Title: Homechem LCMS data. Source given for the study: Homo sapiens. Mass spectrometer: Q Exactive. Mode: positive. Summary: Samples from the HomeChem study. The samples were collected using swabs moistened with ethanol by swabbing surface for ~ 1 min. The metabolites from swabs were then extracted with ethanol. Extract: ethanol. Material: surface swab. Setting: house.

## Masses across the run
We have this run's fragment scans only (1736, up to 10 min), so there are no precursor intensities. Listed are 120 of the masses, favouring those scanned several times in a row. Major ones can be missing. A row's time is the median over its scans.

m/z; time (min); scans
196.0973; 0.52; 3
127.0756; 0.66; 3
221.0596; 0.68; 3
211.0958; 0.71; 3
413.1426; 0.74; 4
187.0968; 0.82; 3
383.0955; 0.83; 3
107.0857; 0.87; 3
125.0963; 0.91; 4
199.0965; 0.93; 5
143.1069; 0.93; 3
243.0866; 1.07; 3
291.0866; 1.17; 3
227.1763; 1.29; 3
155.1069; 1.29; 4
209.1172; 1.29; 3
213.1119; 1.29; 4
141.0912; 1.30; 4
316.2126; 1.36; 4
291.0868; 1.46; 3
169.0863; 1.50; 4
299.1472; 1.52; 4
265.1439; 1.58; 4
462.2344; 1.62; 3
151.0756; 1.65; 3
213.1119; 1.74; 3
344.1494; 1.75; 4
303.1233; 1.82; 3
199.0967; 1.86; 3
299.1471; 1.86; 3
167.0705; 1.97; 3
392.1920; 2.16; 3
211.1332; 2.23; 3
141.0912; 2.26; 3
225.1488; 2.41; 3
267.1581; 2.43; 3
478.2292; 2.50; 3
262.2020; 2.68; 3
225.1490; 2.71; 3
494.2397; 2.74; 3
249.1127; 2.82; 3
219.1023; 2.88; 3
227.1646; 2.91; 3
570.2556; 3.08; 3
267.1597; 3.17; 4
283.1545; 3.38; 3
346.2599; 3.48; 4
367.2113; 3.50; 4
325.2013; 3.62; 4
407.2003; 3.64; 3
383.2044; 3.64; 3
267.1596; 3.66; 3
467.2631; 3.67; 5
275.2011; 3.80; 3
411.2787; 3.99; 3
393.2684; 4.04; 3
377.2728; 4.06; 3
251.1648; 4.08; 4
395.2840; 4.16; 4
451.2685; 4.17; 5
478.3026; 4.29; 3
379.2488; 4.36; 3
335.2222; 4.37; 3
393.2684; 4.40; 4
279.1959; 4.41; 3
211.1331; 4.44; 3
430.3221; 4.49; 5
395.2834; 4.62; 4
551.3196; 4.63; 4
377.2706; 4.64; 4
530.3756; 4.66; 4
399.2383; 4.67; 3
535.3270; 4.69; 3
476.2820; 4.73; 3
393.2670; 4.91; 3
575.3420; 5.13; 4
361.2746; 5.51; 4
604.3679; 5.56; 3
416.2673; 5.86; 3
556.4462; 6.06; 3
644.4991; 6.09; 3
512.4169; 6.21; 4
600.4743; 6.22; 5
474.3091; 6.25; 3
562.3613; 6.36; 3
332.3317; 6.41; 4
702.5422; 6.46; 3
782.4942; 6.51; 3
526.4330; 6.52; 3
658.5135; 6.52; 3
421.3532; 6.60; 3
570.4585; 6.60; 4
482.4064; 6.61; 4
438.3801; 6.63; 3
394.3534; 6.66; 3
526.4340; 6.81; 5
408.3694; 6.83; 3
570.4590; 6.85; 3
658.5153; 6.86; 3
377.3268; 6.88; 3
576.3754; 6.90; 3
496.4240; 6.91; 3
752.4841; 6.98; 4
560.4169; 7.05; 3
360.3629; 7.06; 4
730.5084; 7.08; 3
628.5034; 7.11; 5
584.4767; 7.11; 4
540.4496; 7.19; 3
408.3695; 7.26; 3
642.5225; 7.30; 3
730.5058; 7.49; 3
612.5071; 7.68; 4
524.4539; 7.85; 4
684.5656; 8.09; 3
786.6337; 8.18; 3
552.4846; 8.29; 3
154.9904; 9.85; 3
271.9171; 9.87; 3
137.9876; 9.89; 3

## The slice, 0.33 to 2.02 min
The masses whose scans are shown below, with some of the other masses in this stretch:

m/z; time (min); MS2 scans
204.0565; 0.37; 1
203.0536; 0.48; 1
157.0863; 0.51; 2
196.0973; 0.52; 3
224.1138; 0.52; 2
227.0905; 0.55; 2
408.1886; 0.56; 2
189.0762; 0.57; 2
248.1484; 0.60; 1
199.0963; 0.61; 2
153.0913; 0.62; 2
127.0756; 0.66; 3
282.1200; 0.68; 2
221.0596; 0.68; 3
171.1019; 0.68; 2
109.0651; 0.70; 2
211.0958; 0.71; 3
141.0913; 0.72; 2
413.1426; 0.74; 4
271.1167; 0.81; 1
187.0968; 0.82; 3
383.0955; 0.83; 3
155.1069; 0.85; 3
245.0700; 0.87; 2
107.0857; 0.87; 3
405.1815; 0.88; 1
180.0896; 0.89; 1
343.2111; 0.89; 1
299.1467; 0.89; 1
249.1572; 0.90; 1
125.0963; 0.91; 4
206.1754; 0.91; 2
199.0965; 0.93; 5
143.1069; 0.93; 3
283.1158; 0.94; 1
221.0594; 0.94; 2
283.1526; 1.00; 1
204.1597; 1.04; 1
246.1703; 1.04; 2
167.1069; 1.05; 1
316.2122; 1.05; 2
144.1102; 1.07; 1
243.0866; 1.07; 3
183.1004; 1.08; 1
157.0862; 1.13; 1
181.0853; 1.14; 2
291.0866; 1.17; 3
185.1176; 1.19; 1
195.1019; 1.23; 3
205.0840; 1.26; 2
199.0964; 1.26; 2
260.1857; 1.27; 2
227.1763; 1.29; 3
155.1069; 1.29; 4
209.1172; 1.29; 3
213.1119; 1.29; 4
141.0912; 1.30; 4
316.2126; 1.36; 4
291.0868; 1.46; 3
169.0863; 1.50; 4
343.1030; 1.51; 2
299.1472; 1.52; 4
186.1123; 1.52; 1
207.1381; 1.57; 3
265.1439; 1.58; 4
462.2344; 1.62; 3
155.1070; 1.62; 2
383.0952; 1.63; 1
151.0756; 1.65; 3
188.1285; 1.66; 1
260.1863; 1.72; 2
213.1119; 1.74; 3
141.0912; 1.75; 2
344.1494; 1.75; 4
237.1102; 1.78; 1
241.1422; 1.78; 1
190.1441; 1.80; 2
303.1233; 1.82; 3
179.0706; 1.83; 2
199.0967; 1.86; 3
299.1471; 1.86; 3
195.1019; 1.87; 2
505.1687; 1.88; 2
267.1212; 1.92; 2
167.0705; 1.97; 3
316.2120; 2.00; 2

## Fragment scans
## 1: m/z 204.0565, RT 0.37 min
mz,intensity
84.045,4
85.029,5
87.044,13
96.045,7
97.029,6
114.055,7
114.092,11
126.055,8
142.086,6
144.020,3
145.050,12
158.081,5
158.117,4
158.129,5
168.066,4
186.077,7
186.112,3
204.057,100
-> Fragments with one fitting formula: 158.081 C7H12NO3+, 142.086 C7H12NO2+, 126.055 C6H8NO2+.

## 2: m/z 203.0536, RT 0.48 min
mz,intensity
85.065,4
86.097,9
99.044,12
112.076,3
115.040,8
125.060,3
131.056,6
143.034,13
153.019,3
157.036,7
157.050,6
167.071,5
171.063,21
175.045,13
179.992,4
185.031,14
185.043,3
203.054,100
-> Neutral losses: H2O to 185.043. Fragments with one fitting formula: 125.060 C7H9O2+, 99.044 C5H7O2+, 85.065 C5H9O+.

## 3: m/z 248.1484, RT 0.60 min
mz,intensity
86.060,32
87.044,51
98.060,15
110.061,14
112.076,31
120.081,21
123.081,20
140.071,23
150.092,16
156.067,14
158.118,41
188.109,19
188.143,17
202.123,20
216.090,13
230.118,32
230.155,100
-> Tentative composition C11H22NO5+. This spectrum alone may not be enough to confirm it.
Ranked candidates for C11H21NO5 [M+H]+:
  7-[bis(2-hydroxyethyl)amino]-7-oxoheptanoic acid, O=C(O)CCCCCC(=O)N(CCO)CCO: 16%
  O=C(O)CCCCCC(=O)OCCNCCO (in silico): 5%
  something else: 79%
Annotated peaks:
  m/z 86.060 C4H8NO+
  m/z 87.044 C4H7O2+
  m/z 98.060 C5H8NO+
  m/z 110.061 C6H8NO+
  m/z 112.076 C6H10NO+
  m/z 120.081 C8H10N+
  m/z 150.092 C9H12NO+
  m/z 158.118 C8H16NO2+ loss of C3H6O3

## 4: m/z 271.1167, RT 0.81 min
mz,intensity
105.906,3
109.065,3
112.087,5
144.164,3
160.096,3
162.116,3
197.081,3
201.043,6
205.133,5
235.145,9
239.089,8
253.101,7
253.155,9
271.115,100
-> Tentative composition C11H20NaO6+. A better scan would help confirm this.

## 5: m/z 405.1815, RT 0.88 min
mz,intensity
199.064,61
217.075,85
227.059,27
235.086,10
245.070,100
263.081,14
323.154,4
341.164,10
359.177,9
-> Candidate ion formulas, none certain: C16H29N4O6S+ 0.19; C15H35O8P2+ 0.12.

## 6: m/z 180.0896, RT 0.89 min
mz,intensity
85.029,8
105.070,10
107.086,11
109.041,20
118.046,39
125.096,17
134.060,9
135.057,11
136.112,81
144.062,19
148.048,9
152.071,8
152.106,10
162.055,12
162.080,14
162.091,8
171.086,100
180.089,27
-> Neutral losses: H2O to 162.080. Fragments with one fitting formula: 152.071 C8H10NO2+, 107.086 C8H11+, 105.070 C8H9+.

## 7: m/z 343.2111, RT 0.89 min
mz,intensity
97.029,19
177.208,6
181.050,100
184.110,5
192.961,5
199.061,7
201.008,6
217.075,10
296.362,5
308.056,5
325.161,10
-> Tentative composition C16H32NaO6+. A better scan would help confirm this.

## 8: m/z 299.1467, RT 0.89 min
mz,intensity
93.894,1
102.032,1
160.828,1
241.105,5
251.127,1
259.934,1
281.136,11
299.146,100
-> Tentative composition C13H24NaO6+.
Annotated peaks:
  m/z 241.105 C10H18NaO5+ loss of C3H6O
  m/z 251.127 C12H20NaO4+ loss of CH4O2
  m/z 281.136 C13H22NaO5+ loss of H2O
  m/z 299.146 precursor

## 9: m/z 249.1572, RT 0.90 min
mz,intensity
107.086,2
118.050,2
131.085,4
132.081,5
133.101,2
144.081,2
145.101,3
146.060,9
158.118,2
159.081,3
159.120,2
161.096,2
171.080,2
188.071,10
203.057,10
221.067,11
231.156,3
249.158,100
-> Composition C12H22N2NaO2+; not identified further. Another ion of the same compound would help confirm this.

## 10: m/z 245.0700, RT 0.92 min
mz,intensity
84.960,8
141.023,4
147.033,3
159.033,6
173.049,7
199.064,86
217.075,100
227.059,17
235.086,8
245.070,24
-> Reads as metal adduct ion.

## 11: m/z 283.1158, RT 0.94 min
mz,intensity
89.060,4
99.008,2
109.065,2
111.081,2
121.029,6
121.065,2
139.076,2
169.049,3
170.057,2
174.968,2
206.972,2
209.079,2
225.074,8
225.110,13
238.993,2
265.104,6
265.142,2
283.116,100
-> Ion C12H20NaO6+, likely [M+Na]+ of C12H20O6; structure open.
Ranked candidates for C12H20O6 [M+Na]+:
  CC1(C)OC2C(O)C3OC(C)(C)OC3C(O)C2O1: 4%
  CC1(C)OCC(C2OC(O)C3OC(C)(C)OC32)O1: 4%
  CC1(C)OCC(C2OC(O)C3(O)C(C)(C)C23O)O1: 3%
  something else: 89%
Annotated peaks:
  m/z 89.060 C4H9O2+
  m/z 99.008 C4H3O3+
  m/z 109.065 C7H9O+
  m/z 111.081 C7H11O+
  m/z 121.029 C7H5O2+
  m/z 121.065 C8H9O+
  m/z 139.076 C8H11O2+
  m/z 169.049 C8H9O4+
  m/z 170.057 C8H10O4+•
  m/z 209.079 C9H14NaO4+ loss of C3H6O2
  m/z 225.074 C9H14NaO5+ loss of C3H6O
  m/z 225.110 C10H18NaO4+ loss of C2H2O2
  m/z 265.104 C12H18NaO5+ loss of H2O
  m/z 283.116 precursor

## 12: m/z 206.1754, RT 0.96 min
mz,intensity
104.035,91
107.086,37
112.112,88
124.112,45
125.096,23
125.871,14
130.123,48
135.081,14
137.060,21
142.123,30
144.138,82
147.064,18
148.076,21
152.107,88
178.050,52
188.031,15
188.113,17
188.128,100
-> Tentative composition C10H24NO3+.

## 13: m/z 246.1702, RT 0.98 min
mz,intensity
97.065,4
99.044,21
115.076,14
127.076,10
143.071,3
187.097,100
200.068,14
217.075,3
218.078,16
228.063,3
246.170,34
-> Ion C12H24NO4+, likely [M]+ of C12H24NO4; structure open. Class: Organonitrogen compounds.
Annotated peaks:
  m/z 99.044 C5H7O2+
  m/z 115.076 C6H11O2+
  m/z 127.076 C7H11O2+
  m/z 187.097 C9H15O4+ loss of C3H9N
  m/z 246.170 precursor

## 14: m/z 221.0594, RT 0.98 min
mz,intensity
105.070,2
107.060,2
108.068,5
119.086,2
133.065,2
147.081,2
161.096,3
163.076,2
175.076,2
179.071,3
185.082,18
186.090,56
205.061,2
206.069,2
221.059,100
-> Ion C10H10ClN4+, likely [M+H]+ of C10H9ClN4; structure open. A better scan would help confirm this.
Ranked candidates for C10H9ClN4 [M+H]+:
  4-N-(6-chloropyridazin-3-yl)benzene-1,4-diamine, Nc1ccc(Nc2ccc(Cl)nn2)cc1: 26%
  4-N-(5-chloropyrimidin-2-yl)benzene-1,4-diamine, Nc1ccc(Nc2ncc(Cl)cn2)cc1: 4%
  Nc1ccc(Nc2nccc(Cl)n2)cc1 (in silico): 3%
  something else: 67%
Annotated peaks:
  m/z 185.082 C10H9N4+ loss of HCl
  m/z 186.090 C10H10N4+•
  m/z 221.059 precursor

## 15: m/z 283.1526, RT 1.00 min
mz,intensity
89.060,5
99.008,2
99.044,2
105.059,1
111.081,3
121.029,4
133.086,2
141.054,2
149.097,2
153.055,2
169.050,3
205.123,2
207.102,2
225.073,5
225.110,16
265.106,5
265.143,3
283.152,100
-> Tentative composition C13H24NaO5+.
Annotated peaks:
  m/z 89.060 C4H9O2+
  m/z 99.008 C4H3O3+
  m/z 99.044 C5H7O2+
  m/z 111.081 C7H11O+
  m/z 121.029 C7H5O2+
  m/z 133.086 C6H13O3+
  m/z 141.054 C7H9O3+
  m/z 149.097 C10H13O+
  m/z 153.055 C8H9O3+
  m/z 205.123 C13H17O2+
  m/z 225.073 C9H14NaO5+ loss of C4H10
  m/z 225.110 C10H18NaO4+ loss of C3H6O
  m/z 283.152 precursor

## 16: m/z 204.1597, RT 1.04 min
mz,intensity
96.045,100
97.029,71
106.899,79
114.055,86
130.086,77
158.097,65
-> Tentative composition C10H22NO3+.
Ranked candidates for C10H21NO3 [M+H]+:
  CCC(C)C(C)NC(C(=O)O)C(C)O: 6%
  CCCCCCNC(C(=O)O)C(C)O: 6%
  something else: 88%
Annotated peaks:
  m/z 96.045 C5H6NO+
  m/z 97.029 C5H5O2+
  m/z 130.086 C6H12NO2+ loss of C4H10O

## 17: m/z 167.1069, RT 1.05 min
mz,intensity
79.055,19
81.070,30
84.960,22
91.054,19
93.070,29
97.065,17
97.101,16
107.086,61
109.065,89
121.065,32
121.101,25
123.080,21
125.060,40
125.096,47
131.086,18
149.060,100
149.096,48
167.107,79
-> Composition C10H15O2+; not identified further.
Annotated peaks:
  m/z 79.055 C6H7+ loss of C4H8O2
  m/z 81.070 C6H9+ loss of C4H6O2
  m/z 91.054 C7H7+ loss of C3H8O2
  m/z 93.070 C7H9+ loss of C3H6O2
  m/z 97.065 C6H9O+ loss of C4H6O
  m/z 97.101 C7H13+ loss of C3H2O2
  m/z 107.086 C8H11+ loss of C2H4O2
  m/z 109.065 C7H9O+ loss of C3H6O
  m/z 121.065 C8H9O+ loss of C2H6O
  m/z 125.060 C7H9O2+ loss of C3H6
  m/z 131.086 C10H11+ loss of 2 H2O
  m/z 149.096 C10H13O+ loss of H2O
  m/z 167.107 precursor

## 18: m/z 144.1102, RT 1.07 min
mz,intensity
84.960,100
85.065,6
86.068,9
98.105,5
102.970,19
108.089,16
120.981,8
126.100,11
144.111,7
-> Composition C8H15O2+; not identified further. The selected precursor is its M+1 isotope peak.

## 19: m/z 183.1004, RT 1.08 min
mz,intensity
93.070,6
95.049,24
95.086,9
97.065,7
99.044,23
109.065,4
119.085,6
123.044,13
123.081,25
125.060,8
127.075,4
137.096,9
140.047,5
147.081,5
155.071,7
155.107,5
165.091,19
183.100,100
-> Neutral losses: H2O to 165.091, CH2O2 + H2O to 119.085. Fragments with one fitting formula: 155.071 C8H11O3+, 137.096 C9H13O+, 127.075 C7H11O2+, 125.060 C7H9O2+, 119.085 C9H11+, 109.065 C7H9O+, 99.044 C5H7O2+, 97.065 C6H9O+, 95.086 C7H11+, 95.049 C6H7O+, 93.070 C7H9+.

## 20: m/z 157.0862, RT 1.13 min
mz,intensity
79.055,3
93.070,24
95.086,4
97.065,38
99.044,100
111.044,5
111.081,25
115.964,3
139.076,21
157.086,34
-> Composition C8H13O3+; not identified further. A better scan would help confirm this.
Annotated peaks:
  m/z 93.070 C7H9+ loss of CH2O2 + H2O
  m/z 97.065 C6H9O+ loss of C2H4O2
  m/z 99.044 C5H7O2+ loss of C3H6O
  m/z 111.044 C6H7O2+ loss of C2H6O
  m/z 111.081 C7H11O+ loss of CH2O2
  m/z 139.076 C8H11O2+ loss of H2O
  m/z 157.086 precursor

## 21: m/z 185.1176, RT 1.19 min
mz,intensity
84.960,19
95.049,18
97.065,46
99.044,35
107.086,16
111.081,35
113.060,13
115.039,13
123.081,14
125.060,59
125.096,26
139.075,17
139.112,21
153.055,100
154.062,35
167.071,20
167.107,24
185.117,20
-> Ion C10H17O3+, likely [M+H]+ of C10H16O3; structure open.
Annotated peaks:
  m/z 95.049 C6H7O+ loss of C4H10O2
  m/z 97.065 C6H9O+ loss of C4H8O2
  m/z 99.044 C5H7O2+ loss of C5H10O
  m/z 107.086 C8H11+ loss of C2H6O3
  m/z 111.081 C7H11O+ loss of C3H6O2
  m/z 113.060 C6H9O2+ loss of C4H8O
  m/z 115.039 C5H7O3+ loss of C5H10
  m/z 125.060 C7H9O2+ loss of C3H8O
  m/z 139.075 C8H11O2+ loss of C2H6O
  m/z 139.112 C9H15O+ loss of CH2O2
  m/z 167.107 C10H15O2+ loss of H2O
  m/z 185.117 precursor

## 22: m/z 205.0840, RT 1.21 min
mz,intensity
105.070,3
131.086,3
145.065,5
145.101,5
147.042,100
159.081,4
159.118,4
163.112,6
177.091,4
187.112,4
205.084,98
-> Tentative composition C10H14NaO3+.
Ranked candidates for C10H14O3 [M+Na]+:
  2,2,6-trimethyl-7,7a-dihydro-3aH-1,3-benzodioxol-4-one, CC1=CC(=O)C2OC(C)(C)OC2C1: 9%
  2,2-dimethyl-4,4a,8,8a-tetrahydro-1,3-benzodioxin-5-one, CC1(C)OCC2C(=O)C=CCC2O1: 7%
  5-[(4S)-2,2-dimethyl-1,3-dioxolan-4-yl]penta-2,4-dienal, CC1(C)OCC(C=CC=CC=O)O1: 6%
  2,2,3a-trimethyl-4,7a-dihydro-1,3-benzodioxol-5-one, CC1(C)OC2C=CC(=O)CC2(C)O1: 4%
  2,2,7a-trimethyl-3a,4-dihydro-1,3-benzodioxol-5-one, CC1(C)OC2CC(=O)C=CC2(C)O1: 3%
  something else: 71%
Annotated peaks:
  m/z 145.065 C10H9O+
  m/z 147.042 C7H8NaO2+ loss of C3H6O
  m/z 205.084 precursor

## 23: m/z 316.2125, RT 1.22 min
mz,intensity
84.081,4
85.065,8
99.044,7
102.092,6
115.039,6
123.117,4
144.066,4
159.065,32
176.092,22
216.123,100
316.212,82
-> Tentatively COC(=O)CCC(=O)OCCN1C(C)(C)CC(O)CC1(C)C (C16H29NO5, [M+H]+).
Ranked candidates for C16H29NO5 [M+H]+:
  COC(=O)CCC(=O)OCCN1C(C)(C)CC(O)CC1(C)C: 66%
  C=C(CC(=O)OC)OOCCN1C(C)(C)CC(O)CC1(C)C: 6%
  COC(=O)CCC(=O)OCCN1C(C)(C)CCC(O)C1(C)C: 3%
  something else: 25%
Annotated peaks:
  m/z 85.065 C5H9O+
  m/z 99.044 C5H7O2+
  m/z 102.092 C5H12NO+
  m/z 115.039 C5H7O3+
  m/z 123.117 C9H15+
  m/z 159.065 C7H11O4+
  m/z 176.092 C7H14NO4+
  m/z 216.123 C10H18NO4+
  m/z 316.212 precursor

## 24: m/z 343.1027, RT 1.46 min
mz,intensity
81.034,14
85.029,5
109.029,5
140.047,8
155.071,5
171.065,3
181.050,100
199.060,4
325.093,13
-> Tentatively COc1cc(C(=O)OCC2OC(O)C(O)C(O)C2O)cc(OC)c1O or a related isomer (C15H20O10, [M+H-H2O]+).
Annotated peaks:
  m/z 81.034 C5H5O+
  m/z 85.029 C4H5O2+
  m/z 109.029 C6H5O2+
  m/z 155.071 C8H11O3+
  m/z 181.050 C9H9O4+
  m/z 325.093 C15H17O8+ loss of H2O

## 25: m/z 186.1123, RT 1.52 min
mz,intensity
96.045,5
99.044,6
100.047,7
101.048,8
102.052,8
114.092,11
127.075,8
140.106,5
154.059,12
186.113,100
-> Composition C9H16NO3+; not identified further. A better scan would help confirm this.

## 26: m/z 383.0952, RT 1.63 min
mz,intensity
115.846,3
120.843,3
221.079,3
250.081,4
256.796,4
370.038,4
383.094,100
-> Tentative composition C15H20NaO10+. A better scan would help confirm this.

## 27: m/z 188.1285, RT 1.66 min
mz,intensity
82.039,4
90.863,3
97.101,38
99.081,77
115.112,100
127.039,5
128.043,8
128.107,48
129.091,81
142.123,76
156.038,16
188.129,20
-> Tentatively 2-amino-4-oxononanoic acid, CCCCCC(=O)CC(N)C(=O)O (C9H17NO3, [M+H]+).
Ranked candidates for C9H17NO3 [M+H]+:
  2-amino-4-oxononanoic acid, CCCCCC(=O)CC(N)C(=O)O: 52%
  something else: 48%
Annotated peaks:
  m/z 97.101 C7H13+ loss of C2H5NO3
  m/z 99.081 C6H11O+ loss of C3H7NO2
  m/z 115.112 C7H15O+ loss of C2H3NO2
  m/z 128.107 C7H14NO+ loss of C2H4O2
  m/z 129.091 C7H13O2+ loss of C2H5NO
  m/z 142.123 C8H16NO+ loss of CH2O2
  m/z 188.129 precursor

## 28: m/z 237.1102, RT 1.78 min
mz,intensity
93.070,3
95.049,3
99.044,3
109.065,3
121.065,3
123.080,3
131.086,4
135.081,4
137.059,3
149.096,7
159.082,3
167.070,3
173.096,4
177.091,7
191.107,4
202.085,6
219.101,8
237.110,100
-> Tentative composition C11H18NaO4+. Another ion of the same compound would help confirm this.
Annotated peaks:
  m/z 93.070 C7H9+
  m/z 95.049 C6H7O+
  m/z 99.044 C5H7O2+
  m/z 109.065 C7H9O+
  m/z 121.065 C8H9O+
  m/z 131.086 C10H11+
  m/z 137.059 C8H9O2+
  m/z 149.096 C10H13O+
  m/z 159.082 C11H11O+
  m/z 167.070 C9H11O3+
  m/z 177.091 C11H13O2+
  m/z 237.110 precursor

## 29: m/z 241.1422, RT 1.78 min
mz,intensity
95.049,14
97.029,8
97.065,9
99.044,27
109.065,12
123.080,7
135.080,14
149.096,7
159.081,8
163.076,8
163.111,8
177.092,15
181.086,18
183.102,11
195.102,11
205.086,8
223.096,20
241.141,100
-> Fragments with one fitting formula: 149.096 C10H13O+, 99.044 C5H7O2+, 97.065 C6H9O+, 97.029 C5H5O2+, 95.049 C6H7O+.

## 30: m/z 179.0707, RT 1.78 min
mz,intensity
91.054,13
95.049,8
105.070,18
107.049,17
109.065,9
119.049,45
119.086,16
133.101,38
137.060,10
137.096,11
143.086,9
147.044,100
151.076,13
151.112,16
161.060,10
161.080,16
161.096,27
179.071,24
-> Tentatively Methyl 4-hydroxycinnamate, COC(=O)C=Cc1ccc(O)cc1 or a related isomer (C10H10O3, [M+H]+).
Ranked candidates for C10H10O3 [M+H]+:
  Methyl 4-hydroxycinnamate, COC(=O)C=Cc1ccc(O)cc1: 34%
  Coniferyl aldehyde, COc1cc(C=CC=O)ccc1O: 7%
  something else: 59%
Annotated peaks:
  m/z 91.054 C7H7+ loss of C3H4O3
  m/z 95.049 C6H7O+ loss of C4H4O2
  m/z 105.070 C8H9+ loss of C2H2O3
  m/z 107.049 C7H7O+ loss of C3H4O2
  m/z 109.065 C7H9O+ loss of C3H2O2
  m/z 119.049 C8H7O+ loss of C2H4O2
  m/z 137.060 C8H9O2+ loss of C2H2O
  m/z 147.044 C9H7O2+ loss of CH4O
  m/z 151.076 C9H11O2+ loss of CO
  m/z 161.060 C10H9O2+ loss of H2O
  m/z 179.071 precursor

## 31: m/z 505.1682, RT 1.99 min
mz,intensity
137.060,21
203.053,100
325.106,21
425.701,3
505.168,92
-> Tentatively Hovetrichoside A, COc1cc(C(CO)C(OC2OC(CO)C(O)C(O)C2O)c2ccc(O)c(OC)c2)ccc1O or a related isomer (C23H30O11, [M+Na]+).
Annotated peaks:
  m/z 137.060 C8H9O2+
  m/z 203.053 C6H12NaO6+
  m/z 325.106 C17H18NaO5+
  m/z 505.168 precursor

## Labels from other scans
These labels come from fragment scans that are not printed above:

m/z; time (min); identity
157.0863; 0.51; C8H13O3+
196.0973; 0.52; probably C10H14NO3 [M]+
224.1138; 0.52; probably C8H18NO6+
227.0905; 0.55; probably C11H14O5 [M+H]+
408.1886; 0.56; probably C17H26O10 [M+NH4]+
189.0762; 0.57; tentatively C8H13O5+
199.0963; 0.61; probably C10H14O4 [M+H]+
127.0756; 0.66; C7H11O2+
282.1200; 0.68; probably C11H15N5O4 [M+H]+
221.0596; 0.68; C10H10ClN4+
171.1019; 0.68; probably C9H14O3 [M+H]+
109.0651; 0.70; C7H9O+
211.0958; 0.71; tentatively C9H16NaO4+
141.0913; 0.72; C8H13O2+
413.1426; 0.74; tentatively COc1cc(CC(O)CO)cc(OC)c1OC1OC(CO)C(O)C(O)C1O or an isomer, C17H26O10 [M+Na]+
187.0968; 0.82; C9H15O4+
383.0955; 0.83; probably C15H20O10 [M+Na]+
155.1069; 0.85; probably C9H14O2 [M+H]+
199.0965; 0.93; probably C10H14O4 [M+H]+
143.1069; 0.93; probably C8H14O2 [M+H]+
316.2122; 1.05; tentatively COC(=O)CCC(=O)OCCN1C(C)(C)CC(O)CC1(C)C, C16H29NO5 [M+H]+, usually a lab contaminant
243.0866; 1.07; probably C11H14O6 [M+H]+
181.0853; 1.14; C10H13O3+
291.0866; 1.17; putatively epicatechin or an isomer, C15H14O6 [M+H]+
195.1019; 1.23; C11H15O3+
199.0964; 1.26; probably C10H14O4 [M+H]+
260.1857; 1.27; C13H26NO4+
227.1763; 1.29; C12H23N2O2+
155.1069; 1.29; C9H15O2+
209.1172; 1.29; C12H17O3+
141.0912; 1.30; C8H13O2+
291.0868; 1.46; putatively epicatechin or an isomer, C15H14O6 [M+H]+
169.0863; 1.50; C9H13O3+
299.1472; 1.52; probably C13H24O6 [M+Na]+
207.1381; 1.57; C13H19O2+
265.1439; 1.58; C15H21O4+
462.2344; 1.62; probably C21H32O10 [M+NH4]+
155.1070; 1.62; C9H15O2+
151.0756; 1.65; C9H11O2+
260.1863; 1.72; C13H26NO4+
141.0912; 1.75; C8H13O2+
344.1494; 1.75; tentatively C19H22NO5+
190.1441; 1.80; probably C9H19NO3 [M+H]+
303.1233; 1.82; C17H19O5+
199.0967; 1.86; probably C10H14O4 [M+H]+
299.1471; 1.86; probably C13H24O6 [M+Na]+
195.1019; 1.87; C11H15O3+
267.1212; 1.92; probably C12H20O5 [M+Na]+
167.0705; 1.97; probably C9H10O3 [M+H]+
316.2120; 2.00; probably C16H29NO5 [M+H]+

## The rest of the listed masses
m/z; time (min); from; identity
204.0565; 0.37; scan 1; unassigned
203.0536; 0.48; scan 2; unassigned
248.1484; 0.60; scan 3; tentatively C11H22NO5+
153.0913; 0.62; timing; probably [M+H-H2O]+ of the molecule that gives 171.1019 (C9H14O3)
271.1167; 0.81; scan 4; tentatively C11H20NaO6+
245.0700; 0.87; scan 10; probably a metal adduct ion
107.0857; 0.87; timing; probably [M+H-2H2O]+ of the molecule that gives 143.1069 (C8H14O2)
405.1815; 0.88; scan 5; unassigned
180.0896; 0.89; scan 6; unassigned
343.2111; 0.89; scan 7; tentatively C16H32NaO6+
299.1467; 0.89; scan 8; tentatively C13H24NaO6+
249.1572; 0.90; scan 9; probably C12H22N2NaO2+
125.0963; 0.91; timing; probably [M+H-H2O]+ of the molecule that gives 143.1069 (C8H14O2)
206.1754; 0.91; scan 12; tentatively C10H24NO3+
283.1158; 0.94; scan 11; probably C12H20O6 [M+Na]+
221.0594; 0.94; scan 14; probably C10H9ClN4 [M+H]+
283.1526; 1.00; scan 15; tentatively C13H24NaO5+
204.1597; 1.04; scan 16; tentatively C10H22NO3+
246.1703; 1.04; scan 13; probably C12H24NO4 [M]+
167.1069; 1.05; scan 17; C10H15O2+
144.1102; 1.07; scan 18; perhaps an isotope peak of C8H15O2+
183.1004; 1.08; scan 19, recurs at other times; unassigned (perhaps background, or a peak's tail)
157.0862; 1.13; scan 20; probably C8H13O3+
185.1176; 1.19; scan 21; probably C10H16O3 [M+H]+
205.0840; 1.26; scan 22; tentatively C10H14NaO3+
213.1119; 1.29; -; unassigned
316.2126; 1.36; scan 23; tentatively COC(=O)CCC(=O)OCCN1C(C)(C)CC(O)CC1(C)C, C16H29NO5 [M+H]+, usually a lab contaminant
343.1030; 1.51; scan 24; tentatively COc1cc(C(=O)OCC2OC(O)C(O)C(O)C2O)cc(OC)c1O or an isomer, C15H20O10 [M+H-H2O]+
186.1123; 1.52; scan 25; probably C9H16NO3+
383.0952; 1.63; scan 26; tentatively C15H20NaO10+
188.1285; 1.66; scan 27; tentatively 2-amino-4-oxononanoic acid, C9H17NO3 [M+H]+
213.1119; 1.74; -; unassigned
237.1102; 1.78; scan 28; tentatively C11H18NaO4+
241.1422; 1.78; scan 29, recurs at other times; unassigned (perhaps background, or a peak's tail)
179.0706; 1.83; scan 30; tentatively Methyl 4-hydroxycinnamate or an isomer, C10H10O3 [M+H]+
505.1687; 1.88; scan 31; tentatively Hovetrichoside A or an isomer, C23H30O11 [M+Na]+

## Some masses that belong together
- At 0.68 min, 2 masses probably come from one molecule, C9H14O3: 171.1019 [M+H]+ and 153.0913 [M+H-H2O]+.
- At 0.93 min, 3 masses probably come from one molecule, C8H14O2: 143.1069 [M+H]+, 125.0963 [M+H-H2O]+ and 107.0857 [M+H-2H2O]+.